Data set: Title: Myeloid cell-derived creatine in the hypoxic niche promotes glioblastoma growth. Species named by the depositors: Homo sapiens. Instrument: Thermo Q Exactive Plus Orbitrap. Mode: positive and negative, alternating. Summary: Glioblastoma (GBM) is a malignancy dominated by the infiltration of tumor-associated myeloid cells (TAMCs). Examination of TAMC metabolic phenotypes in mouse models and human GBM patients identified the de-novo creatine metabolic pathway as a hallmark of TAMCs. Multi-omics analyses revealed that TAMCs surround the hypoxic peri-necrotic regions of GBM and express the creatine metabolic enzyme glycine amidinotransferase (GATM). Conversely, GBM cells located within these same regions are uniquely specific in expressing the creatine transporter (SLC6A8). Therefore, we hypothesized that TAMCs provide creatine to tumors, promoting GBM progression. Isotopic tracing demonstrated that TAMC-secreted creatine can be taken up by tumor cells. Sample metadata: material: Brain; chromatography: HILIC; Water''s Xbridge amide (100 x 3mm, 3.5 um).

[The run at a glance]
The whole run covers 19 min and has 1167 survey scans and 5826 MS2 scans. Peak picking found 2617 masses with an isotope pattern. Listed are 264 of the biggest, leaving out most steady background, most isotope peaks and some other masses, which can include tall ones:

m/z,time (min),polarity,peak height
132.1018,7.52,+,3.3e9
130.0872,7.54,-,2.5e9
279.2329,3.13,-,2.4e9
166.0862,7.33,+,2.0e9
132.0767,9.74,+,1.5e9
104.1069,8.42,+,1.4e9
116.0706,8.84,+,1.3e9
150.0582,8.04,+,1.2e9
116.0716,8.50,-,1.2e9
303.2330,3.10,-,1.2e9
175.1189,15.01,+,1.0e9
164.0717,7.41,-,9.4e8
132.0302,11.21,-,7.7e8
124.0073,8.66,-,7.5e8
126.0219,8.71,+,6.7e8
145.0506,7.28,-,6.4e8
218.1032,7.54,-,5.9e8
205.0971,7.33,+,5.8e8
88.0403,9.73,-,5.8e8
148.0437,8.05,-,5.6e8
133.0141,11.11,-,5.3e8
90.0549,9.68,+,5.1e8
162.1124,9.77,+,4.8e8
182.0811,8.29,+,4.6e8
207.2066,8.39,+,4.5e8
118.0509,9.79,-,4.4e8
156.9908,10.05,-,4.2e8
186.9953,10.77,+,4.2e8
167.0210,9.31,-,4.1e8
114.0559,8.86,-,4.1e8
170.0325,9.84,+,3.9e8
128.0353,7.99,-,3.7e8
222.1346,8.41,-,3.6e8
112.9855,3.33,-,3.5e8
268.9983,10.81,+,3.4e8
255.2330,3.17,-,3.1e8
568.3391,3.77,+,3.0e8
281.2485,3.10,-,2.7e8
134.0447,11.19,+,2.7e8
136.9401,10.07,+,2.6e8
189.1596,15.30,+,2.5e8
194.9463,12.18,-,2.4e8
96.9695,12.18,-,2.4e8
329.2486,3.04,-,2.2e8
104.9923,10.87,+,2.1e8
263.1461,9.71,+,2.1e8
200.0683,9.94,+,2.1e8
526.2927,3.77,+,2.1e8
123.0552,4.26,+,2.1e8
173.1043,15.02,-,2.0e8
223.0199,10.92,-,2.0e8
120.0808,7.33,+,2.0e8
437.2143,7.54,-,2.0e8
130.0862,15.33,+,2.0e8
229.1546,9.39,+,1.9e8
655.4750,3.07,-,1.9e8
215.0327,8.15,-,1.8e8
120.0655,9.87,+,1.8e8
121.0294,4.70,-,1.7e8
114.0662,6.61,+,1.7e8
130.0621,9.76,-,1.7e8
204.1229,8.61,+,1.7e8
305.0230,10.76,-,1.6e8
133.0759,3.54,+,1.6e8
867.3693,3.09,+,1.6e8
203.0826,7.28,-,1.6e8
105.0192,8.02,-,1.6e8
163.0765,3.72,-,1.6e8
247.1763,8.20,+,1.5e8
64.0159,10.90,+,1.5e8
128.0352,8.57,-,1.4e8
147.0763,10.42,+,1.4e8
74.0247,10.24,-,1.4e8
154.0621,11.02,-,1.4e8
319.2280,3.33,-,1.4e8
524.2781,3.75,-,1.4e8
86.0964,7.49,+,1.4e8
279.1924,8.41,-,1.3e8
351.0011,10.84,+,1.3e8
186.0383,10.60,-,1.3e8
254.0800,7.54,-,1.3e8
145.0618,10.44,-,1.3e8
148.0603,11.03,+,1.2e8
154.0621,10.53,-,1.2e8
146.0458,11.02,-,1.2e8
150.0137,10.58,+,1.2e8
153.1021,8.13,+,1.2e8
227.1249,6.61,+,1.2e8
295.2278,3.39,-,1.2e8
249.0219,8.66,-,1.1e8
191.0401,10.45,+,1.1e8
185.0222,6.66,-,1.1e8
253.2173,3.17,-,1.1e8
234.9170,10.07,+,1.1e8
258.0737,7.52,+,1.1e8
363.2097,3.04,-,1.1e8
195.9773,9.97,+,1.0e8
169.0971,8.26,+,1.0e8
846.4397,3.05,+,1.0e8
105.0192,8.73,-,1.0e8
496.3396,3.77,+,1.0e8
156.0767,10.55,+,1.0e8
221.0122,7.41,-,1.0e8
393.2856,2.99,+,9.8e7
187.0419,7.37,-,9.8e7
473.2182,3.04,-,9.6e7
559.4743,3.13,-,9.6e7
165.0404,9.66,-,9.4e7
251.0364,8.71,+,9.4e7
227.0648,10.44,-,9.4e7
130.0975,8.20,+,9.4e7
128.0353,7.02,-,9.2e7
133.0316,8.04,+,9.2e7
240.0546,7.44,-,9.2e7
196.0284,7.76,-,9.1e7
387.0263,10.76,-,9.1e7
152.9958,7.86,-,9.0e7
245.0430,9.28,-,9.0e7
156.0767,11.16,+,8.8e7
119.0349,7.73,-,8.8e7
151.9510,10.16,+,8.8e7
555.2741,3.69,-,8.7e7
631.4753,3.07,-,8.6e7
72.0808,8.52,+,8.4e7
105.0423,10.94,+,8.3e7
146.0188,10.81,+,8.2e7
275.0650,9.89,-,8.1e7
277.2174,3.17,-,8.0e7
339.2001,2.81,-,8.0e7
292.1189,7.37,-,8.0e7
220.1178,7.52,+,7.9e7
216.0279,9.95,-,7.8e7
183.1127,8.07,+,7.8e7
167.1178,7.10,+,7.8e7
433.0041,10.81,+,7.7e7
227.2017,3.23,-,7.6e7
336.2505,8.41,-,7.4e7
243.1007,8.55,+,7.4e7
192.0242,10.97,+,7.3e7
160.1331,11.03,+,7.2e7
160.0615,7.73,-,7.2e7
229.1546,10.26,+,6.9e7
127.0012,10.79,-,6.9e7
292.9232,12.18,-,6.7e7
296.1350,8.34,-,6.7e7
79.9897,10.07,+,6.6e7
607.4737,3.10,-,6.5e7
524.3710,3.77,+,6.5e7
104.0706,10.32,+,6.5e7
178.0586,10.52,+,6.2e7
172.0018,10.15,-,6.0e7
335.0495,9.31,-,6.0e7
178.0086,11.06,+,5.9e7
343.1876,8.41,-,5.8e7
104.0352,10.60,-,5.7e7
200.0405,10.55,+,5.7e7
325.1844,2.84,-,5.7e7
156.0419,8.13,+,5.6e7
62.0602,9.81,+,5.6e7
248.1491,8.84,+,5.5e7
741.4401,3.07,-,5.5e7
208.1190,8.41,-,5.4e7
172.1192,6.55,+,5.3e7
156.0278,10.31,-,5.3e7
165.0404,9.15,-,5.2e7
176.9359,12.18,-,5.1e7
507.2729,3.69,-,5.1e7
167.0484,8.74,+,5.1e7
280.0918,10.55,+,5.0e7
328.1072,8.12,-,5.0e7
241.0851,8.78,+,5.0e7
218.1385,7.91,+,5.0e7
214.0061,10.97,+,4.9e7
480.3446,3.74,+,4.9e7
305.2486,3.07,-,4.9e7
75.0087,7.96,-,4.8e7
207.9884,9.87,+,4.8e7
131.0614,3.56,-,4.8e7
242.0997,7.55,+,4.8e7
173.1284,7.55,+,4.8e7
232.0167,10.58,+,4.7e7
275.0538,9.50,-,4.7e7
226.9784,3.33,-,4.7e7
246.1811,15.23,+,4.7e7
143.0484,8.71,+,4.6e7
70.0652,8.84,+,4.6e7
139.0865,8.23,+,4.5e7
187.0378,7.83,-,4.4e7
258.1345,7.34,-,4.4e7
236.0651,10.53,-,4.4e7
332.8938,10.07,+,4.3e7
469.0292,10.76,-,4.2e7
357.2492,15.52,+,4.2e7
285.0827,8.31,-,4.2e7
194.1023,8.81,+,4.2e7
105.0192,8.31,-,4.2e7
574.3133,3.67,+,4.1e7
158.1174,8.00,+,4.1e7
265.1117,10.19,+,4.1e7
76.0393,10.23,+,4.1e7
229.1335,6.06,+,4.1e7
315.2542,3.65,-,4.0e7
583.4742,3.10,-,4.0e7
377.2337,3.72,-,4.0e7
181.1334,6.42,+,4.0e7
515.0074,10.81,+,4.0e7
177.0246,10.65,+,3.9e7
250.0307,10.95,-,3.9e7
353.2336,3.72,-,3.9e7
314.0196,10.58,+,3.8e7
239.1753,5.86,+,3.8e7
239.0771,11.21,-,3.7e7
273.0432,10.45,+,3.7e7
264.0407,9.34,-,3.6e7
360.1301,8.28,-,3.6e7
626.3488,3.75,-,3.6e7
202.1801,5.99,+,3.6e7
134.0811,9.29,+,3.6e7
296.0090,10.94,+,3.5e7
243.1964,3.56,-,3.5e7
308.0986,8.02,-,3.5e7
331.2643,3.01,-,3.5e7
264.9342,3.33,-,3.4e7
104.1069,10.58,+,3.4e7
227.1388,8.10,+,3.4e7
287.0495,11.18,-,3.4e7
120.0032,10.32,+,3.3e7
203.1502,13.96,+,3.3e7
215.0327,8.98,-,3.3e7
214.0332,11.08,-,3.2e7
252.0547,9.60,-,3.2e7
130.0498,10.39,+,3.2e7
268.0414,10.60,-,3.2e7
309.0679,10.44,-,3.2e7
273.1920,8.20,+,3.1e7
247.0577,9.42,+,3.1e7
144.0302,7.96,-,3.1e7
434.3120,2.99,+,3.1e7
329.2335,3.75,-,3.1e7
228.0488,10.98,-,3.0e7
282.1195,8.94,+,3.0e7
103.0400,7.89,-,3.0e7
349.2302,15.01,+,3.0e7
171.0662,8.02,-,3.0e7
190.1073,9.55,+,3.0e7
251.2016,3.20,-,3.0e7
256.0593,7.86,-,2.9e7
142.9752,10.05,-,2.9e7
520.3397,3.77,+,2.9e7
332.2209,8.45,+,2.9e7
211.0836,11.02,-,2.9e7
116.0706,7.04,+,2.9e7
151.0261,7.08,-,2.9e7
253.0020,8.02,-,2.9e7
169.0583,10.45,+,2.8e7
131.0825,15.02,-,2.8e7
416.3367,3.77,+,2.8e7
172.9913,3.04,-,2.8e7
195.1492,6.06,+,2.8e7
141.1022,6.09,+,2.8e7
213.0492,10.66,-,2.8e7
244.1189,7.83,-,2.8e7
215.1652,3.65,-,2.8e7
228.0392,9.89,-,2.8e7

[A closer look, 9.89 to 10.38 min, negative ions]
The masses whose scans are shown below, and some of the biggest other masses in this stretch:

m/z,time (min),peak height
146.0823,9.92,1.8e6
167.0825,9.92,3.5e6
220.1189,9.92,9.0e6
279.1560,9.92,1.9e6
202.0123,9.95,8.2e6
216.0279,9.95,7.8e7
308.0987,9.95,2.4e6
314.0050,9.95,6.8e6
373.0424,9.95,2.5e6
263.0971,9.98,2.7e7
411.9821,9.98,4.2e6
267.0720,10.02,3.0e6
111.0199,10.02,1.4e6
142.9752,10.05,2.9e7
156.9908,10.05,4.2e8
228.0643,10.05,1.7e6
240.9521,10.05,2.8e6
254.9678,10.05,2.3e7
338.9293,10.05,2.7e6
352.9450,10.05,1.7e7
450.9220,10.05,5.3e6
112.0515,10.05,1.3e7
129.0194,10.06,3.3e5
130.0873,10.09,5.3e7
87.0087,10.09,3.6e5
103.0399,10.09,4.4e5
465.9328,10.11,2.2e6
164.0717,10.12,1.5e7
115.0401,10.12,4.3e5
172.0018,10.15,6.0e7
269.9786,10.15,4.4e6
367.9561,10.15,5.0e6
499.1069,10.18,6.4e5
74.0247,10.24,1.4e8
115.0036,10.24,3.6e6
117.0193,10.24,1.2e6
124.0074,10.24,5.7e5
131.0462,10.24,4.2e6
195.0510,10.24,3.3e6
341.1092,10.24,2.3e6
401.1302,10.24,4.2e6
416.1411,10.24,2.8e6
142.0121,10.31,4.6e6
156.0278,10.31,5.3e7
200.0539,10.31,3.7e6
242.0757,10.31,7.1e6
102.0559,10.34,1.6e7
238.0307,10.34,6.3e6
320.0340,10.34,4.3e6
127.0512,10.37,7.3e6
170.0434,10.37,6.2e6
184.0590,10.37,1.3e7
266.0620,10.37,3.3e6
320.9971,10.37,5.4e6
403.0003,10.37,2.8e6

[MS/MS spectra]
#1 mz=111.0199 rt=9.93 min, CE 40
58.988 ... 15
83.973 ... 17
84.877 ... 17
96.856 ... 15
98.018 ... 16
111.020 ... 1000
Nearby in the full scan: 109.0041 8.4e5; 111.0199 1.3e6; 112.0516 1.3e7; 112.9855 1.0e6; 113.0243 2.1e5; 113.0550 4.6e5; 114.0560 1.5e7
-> Best ion formula, uncertain: C4H3N2O2-.

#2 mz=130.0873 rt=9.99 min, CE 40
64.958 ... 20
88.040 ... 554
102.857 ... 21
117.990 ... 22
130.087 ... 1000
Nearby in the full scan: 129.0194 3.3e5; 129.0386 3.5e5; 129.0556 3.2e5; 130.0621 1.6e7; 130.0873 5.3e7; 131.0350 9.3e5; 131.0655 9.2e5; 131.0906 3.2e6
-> The ion is C6H12NO2-.

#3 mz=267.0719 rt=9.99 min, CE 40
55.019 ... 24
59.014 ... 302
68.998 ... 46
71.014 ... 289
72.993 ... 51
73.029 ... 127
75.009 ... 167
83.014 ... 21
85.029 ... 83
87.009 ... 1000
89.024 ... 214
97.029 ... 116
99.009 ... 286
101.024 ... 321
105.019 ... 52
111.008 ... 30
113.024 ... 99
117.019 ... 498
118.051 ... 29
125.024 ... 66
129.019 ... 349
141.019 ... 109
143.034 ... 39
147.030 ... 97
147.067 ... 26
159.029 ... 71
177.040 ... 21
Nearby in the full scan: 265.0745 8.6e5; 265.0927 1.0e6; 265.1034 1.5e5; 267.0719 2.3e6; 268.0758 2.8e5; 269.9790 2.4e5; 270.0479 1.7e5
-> Fragments: 129.019 C5H5O4-, 117.019 C4H5O4-, 101.024 C4H5O3-, 87.009 C3H3O3-. The ion is C9H15O9-.

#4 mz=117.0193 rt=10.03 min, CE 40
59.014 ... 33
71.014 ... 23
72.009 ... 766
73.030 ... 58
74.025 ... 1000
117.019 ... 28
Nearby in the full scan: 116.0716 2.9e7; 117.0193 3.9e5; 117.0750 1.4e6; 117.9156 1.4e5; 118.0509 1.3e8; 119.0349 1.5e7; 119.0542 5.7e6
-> The ion is C4H5O4-. Some main peaks are unassigned, so the spectrum may be mixed. The spectrum may be mixed.

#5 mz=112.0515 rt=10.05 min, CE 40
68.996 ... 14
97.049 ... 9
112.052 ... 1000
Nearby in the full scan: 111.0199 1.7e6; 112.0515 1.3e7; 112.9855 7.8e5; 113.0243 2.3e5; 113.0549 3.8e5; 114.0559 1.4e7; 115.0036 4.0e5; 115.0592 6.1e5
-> Best ion formula, uncertain: C4H6N3O-. This scan alone may not settle the call.

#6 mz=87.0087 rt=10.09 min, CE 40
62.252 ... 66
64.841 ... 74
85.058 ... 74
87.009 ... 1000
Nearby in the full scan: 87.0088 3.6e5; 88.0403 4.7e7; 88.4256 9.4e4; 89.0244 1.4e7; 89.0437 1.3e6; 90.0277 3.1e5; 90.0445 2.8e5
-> The ion is C3H3O3-. This scan alone may not settle the call.

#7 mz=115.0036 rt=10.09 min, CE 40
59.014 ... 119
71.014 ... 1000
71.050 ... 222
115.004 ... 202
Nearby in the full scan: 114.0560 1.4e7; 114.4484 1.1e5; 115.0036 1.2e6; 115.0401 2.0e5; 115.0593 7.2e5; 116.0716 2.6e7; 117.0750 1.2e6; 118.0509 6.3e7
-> Fragment formulas: 71.014 C3H3O2-, 59.014 C2H3O2-. The ion is C4H3O4-.

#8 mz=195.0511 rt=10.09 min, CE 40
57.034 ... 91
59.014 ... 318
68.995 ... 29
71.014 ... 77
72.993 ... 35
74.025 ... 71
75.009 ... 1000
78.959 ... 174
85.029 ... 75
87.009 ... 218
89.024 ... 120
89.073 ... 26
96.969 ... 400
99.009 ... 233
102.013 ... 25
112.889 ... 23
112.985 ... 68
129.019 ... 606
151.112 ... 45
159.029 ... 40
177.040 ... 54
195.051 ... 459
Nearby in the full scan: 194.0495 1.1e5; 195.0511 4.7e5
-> Fragment formulas: 129.019 C5H5O4-, 75.009 C2H3O3-. Level 3: C6H12O7 | [M-H]- | Gluconic acid or isomer | O=C(O)C(O)C(O)C(O)C(O)CO

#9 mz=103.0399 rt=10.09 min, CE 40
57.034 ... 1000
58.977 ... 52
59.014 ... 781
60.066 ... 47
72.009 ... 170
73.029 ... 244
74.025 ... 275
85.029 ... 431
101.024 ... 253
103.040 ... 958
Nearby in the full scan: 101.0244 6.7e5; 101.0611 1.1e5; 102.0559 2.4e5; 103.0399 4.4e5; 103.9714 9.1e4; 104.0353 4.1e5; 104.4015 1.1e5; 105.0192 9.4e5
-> Assigned ions: 59.014 C2H3O2-, 57.034 C3H5O-. The ion is C4H7O3-.

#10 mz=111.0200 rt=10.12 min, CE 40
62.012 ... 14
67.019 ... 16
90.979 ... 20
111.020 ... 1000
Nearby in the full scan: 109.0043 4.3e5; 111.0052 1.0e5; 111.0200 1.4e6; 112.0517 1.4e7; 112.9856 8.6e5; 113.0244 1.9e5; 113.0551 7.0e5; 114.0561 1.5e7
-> C4H3N2O2-; most likely C4H4N2O2 as [M-H]-. No structure assigned.

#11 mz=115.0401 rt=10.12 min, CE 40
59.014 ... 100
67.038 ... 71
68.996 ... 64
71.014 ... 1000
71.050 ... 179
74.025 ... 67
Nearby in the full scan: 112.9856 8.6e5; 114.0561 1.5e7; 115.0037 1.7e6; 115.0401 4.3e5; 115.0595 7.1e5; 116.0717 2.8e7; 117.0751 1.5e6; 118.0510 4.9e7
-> Peaks explained: 71.050 C4H7O-, 71.014 C3H3O2-, 59.014 C2H3O2-. The ion is C5H7O3-.

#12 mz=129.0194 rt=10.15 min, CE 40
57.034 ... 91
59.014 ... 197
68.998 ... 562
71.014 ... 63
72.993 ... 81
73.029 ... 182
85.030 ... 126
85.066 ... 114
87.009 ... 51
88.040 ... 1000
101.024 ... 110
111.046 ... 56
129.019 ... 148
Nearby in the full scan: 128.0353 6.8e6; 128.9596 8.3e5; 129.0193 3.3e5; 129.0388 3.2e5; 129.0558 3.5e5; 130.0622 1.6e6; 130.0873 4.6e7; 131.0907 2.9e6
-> Assigned product ions: 73.029 C3H5O2-, 68.998 C3HO2-, 59.014 C2H3O2-. The ion is C5H5O4-. The spectrum may be mixed.

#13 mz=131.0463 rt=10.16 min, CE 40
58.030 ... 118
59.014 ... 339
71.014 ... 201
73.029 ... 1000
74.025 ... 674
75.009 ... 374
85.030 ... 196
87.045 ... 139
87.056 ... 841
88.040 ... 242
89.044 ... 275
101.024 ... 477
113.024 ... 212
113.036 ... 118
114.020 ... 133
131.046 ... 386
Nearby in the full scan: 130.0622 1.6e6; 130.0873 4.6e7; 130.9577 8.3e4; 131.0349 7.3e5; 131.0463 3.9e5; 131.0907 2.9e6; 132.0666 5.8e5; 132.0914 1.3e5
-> The ion is C4H7N2O3-. Likely class: Carboxylic acids and derivatives.

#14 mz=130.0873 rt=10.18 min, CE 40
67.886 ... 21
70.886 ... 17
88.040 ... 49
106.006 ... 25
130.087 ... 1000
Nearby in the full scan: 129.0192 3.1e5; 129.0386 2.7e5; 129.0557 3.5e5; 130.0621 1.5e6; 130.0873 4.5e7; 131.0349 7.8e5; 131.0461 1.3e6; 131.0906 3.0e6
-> The ion is C6H12NO2-.

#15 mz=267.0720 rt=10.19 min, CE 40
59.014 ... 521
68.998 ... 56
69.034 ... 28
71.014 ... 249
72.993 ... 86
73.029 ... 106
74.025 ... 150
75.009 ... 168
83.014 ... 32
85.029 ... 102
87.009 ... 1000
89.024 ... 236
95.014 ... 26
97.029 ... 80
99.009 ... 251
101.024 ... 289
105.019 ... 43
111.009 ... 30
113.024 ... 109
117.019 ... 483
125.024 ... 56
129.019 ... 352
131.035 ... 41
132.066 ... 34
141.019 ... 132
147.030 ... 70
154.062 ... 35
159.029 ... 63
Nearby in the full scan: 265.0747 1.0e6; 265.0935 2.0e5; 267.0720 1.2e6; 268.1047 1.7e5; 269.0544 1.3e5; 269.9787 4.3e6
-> Assigned ions: 129.019 C5H5O4-, 117.019 C4H5O4-, 87.009 C3H3O3-, 59.014 C2H3O2-. The ion is C9H15O9-.

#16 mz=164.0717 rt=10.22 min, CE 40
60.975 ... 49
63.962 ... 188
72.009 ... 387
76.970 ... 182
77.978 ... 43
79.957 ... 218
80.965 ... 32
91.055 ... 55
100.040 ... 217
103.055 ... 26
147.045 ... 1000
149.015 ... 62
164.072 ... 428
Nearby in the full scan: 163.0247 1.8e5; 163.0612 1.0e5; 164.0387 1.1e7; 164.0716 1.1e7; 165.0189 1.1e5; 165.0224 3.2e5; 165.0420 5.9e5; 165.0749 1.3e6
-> C9H11NO2, seen as [M-H]-; assigned to Phenylalanine, NC(Cc1ccccc1)C(=O)O. Likely class: Carboxylic acids and derivatives.
Candidates for C9H11NO2 [M-H]-, with the chance of each: Phenylalanine, NC(Cc1ccccc1)C(=O)O (0.96); not listed (0.04)

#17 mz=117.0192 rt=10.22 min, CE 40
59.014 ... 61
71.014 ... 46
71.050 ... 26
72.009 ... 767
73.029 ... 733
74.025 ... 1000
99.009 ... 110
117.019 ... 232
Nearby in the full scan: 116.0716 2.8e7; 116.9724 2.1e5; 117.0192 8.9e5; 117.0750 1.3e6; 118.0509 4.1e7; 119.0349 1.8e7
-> The ion is C4H5O4-. The spectrum may be mixed.

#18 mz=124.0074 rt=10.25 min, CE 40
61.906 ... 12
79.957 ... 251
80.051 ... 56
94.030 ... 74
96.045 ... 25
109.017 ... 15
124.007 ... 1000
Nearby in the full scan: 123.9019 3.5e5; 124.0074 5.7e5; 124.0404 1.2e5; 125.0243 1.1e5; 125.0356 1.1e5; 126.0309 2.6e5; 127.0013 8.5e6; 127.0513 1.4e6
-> [M-H]- of C2H7NO3S; probably Taurine, NCCS(=O)(=O)O or a near isomer.
Candidates for C2H7NO3S [M-H]-, with the chance of each: Taurine, NCCS(=O)(=O)O (0.50); dimethylsulfamic acid, CN(C)S(=O)(=O)O (0.04); not listed (0.46)

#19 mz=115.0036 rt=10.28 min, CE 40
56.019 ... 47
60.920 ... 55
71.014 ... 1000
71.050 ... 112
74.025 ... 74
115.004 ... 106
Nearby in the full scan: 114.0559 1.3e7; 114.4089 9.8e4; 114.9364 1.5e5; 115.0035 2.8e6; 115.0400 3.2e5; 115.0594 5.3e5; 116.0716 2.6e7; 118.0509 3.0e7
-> The ion is C4H3O4-.

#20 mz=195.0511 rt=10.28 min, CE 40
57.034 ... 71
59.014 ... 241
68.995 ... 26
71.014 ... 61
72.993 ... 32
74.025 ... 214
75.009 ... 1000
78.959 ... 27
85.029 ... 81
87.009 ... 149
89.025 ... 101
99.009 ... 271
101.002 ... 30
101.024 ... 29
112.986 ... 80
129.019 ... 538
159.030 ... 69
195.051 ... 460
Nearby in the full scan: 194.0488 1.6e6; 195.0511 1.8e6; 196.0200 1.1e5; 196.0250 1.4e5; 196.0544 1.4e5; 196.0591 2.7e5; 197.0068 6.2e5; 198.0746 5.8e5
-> Diagnostic: 59.014 acetate or sugar cross-ring ion. [M-H]- of C6H12O7. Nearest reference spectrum Gluconic acid, O=C(O)C(O)C(O)C(O)C(O)CO; the fit is partial, so an isomer is as likely.

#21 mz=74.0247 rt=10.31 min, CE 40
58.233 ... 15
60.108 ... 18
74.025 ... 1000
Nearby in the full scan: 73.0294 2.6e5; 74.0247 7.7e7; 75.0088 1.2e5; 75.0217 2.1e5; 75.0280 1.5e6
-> Best ion formula, uncertain: C2H4NO2-. Possibly formed in the source.

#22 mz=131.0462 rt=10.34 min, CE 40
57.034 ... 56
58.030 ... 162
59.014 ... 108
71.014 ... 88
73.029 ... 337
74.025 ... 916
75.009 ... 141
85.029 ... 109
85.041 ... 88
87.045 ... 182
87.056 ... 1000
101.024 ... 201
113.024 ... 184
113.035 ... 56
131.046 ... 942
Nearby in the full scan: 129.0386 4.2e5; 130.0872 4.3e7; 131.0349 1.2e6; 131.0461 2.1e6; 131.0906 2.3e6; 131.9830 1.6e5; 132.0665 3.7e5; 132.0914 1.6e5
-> Assigned product ions: 87.056 C3H7N2O-, 74.025 C2H4NO2-, 73.029 C3H5O2-, 58.030 C2H4NO-. The ion is C4H7N2O3-. Likely class: Carboxylic acids and derivatives.

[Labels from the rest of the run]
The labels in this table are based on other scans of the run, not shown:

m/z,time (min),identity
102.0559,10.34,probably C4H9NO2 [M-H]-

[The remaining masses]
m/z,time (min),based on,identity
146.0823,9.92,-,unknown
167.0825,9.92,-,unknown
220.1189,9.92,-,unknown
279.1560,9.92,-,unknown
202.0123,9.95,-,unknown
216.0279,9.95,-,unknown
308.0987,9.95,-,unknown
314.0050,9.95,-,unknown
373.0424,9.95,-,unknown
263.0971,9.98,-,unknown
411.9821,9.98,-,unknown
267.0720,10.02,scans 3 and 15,C9H15O9-
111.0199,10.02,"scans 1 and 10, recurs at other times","probably C4H4N2O2 [M-H]- (perhaps background, or a peak's tail)"
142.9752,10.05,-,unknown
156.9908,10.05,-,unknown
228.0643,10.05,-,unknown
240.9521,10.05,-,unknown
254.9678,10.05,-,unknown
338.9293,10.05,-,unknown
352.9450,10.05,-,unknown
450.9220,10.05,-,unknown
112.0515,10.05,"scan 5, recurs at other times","tentatively C4H6N3O- (perhaps background, or a peak's tail)"
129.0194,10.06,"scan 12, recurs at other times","C5H5O4- (the spectrum may be mixed) (perhaps background, or a peak's tail)"
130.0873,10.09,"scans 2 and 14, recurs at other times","C6H12NO2- (perhaps background, or a peak's tail)"
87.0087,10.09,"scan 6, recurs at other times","probably C3H3O3- (perhaps background, or a peak's tail)"
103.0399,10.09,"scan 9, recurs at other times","C4H7O3- (perhaps background, or a peak's tail)"
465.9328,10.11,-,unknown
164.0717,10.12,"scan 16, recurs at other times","Phenylalanine, C9H11NO2 [M-H]- (perhaps background, or a peak's tail)"
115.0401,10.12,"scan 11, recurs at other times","C5H7O3- (perhaps background, or a peak's tail)"
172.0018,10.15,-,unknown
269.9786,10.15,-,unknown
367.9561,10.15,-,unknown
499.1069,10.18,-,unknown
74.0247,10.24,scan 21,tentatively C2H4NO2-
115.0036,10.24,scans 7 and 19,C4H3O4-
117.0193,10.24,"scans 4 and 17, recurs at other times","probably C4H5O4- (the spectrum may be mixed) (perhaps background, or a peak's tail)"
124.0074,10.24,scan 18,"likely Taurine or an isomer, C2H7NO3S [M-H]-"
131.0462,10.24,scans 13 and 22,C4H7N2O3-
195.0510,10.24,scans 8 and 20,"tentatively Gluconic acid or an isomer, C6H12O7 [M-H]-"
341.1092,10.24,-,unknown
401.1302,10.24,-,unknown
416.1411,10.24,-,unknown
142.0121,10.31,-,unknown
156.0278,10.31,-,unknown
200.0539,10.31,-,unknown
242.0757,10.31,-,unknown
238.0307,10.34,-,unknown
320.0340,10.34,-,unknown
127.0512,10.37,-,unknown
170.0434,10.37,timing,probably [M-H+HCOONa]- of the molecule that gives 102.0559 (C4H9NO2)
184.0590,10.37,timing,probably [M-H+CH3COONa]- of the molecule that gives 102.0559 (C4H9NO2)
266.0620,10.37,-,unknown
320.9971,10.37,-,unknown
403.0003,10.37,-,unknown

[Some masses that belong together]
- At 10.34 min, 3 masses probably come from one molecule, C4H9NO2: 102.0559 [M-H]-, 170.0434 [M-H+HCOONa]- and 184.0590 [M-H+CH3COONa]-.